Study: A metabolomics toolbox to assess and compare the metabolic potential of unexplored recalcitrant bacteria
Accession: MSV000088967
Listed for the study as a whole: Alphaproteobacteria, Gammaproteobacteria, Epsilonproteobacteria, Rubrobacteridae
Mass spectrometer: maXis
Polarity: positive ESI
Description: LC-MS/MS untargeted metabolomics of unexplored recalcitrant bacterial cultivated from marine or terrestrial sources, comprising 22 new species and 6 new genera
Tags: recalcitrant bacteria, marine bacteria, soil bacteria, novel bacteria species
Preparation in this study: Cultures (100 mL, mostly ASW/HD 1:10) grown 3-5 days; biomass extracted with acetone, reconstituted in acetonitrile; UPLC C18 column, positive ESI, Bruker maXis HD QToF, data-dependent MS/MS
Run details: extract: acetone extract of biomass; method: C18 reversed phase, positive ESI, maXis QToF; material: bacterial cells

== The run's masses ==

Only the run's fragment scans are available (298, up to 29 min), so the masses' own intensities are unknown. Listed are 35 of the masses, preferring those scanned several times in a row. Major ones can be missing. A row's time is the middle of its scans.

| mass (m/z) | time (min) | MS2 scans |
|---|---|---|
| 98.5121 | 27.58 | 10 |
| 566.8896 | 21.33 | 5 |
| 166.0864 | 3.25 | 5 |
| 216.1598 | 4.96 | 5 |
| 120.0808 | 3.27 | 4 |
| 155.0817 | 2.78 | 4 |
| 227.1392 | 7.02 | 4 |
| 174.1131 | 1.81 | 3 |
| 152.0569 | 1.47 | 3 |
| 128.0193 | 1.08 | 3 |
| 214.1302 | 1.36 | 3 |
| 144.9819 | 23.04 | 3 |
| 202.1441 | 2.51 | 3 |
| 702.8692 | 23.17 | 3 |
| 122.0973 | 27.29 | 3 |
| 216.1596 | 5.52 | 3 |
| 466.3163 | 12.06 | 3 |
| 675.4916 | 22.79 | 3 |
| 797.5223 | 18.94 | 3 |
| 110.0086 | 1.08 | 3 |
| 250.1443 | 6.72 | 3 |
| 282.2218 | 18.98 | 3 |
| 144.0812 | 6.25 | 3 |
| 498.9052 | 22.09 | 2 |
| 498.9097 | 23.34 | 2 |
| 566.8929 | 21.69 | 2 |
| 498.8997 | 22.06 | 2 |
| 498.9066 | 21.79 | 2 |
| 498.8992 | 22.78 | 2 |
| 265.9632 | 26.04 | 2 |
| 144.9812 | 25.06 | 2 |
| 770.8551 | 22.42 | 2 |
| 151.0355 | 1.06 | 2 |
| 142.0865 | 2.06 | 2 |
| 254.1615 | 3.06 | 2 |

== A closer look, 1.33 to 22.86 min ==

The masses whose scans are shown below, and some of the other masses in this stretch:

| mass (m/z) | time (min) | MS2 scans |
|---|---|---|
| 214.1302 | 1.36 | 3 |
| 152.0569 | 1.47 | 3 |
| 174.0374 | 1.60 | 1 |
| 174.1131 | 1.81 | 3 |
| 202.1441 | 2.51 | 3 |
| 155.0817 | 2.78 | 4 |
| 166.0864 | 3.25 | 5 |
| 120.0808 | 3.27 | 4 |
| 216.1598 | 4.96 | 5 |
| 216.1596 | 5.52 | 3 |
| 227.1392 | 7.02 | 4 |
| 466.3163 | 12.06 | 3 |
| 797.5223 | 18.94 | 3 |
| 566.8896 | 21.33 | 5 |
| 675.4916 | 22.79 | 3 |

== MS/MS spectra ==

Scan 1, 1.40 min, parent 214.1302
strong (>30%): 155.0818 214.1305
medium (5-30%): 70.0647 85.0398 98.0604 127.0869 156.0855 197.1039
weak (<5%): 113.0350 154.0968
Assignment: C8H16N5O2+; most likely C8H15N5O2 as [M+H]+. No structure assigned. Class: Carboxylic acids and derivatives.
Structure candidates for C8H15N5O2 [M+H]+, most likely first: 2-[3-[(2S)-3,6-dioxopiperazin-2-yl]propyl]guanidine, NC(N)=NCCCC1NC(=O)CNC1=O, p=46%; something else, p=54%
Peak assignments: 70.0647 C4H8N+; 85.0398 C3H5N2O+; 98.0604 C5H8NO+; 127.0869 C6H11N2O+ loss of C2H5N3O; 154.0968 C7H12N3O+ loss of CH4N2O; 155.0818 C7H11N2O2+ loss of CH5N3; 197.1039 C8H13N4O2+ loss of NH3; 214.1305 C8H16N5O2+ (precursor)

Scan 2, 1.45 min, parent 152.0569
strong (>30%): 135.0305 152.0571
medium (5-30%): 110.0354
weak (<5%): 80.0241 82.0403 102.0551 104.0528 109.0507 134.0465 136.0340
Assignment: C5H5N5O, seen as [M+H]+. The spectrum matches guanine, Nc1nc(=O)c2[nH]cnc2[nH]1 (MSI level 2).
Peak assignments: 109.0507 C4H5N4+ loss of HNCO; 110.0354 C4H4N3O+ loss of CH2N2; 134.0465 C5H4N5+ loss of H2O; 135.0305 C5H3N4O+ loss of NH3; 152.0571 C5H6N5O+ (precursor)

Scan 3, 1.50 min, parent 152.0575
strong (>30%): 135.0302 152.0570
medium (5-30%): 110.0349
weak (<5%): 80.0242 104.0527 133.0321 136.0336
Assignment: The ion is C5H6N5O+.
Peak assignments: 80.0242 C3H2N3+ loss of C2H4N2O; 110.0349 C4H4N3O+ loss of CH2N2; 135.0302 C5H3N4O+ loss of NH3; 152.0570 C5H6N5O+ (precursor)

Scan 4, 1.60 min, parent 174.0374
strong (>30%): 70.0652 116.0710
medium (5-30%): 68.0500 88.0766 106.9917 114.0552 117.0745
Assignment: No confident match or formula.

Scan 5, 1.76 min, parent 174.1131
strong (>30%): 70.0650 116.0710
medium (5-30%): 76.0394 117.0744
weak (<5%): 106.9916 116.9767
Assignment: C8H16NO3+; most likely C8H15NO3 as [M+H]+. No structure assigned. Class: Carboxylic acids and derivatives.
Structure candidates for C8H15NO3 [M+H]+, most likely first: 2-[(2-methyl-4-oxopentan-2-yl)amino]acetic acid, CC(=O)CC(C)(C)NCC(=O)O, p=34%; something else, p=66%
Peak assignments: 70.0650 C4H8N+; 76.0394 C2H6NO2+ loss of C6H10O; 116.0710 C5H10NO2+ loss of C3H6O

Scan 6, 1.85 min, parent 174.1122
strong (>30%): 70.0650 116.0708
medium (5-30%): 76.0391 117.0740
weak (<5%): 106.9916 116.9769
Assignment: C8H16NO3+; most likely C8H15NO3 as [M+H]+. No structure assigned.
Structure candidates for C8H15NO3 [M+H]+, most likely first: 2-[(2-methyl-4-oxopentan-2-yl)amino]acetic acid, CC(=O)CC(C)(C)NCC(=O)O, p=34%; something else, p=66%
Peak assignments: 70.0650 C4H8N+; 76.0391 C2H6NO2+ loss of C6H10O; 116.0708 C5H10NO2+ loss of C3H6O

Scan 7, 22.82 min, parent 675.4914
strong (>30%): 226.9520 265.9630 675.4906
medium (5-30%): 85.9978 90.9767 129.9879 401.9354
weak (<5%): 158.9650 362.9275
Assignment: The ion is C37H68N2NaO7+. This scan alone may not settle the call. Some main peaks are unassigned, so the spectrum may be mixed.

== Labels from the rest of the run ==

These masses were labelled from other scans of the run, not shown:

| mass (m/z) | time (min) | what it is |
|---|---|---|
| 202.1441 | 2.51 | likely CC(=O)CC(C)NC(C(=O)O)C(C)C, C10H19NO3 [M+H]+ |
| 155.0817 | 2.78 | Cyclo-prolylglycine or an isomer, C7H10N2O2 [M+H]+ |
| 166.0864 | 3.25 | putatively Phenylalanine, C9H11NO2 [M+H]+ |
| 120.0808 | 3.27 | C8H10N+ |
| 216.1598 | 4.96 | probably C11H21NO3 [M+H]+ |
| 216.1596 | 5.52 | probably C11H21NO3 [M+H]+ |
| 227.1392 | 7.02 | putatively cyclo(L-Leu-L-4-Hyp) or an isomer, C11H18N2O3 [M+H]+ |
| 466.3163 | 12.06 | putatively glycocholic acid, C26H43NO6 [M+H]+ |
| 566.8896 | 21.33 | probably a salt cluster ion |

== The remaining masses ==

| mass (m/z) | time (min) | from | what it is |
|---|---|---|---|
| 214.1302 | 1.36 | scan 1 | probably C8H15N5O2 [M+H]+ |
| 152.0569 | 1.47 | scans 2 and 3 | putatively guanine, C5H5N5O [M+H]+ |
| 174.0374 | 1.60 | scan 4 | unknown |
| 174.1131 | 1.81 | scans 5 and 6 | probably C8H15NO3 [M+H]+ |
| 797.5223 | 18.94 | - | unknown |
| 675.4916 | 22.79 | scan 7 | probably C37H68N2NaO7+ (the spectrum may be mixed) |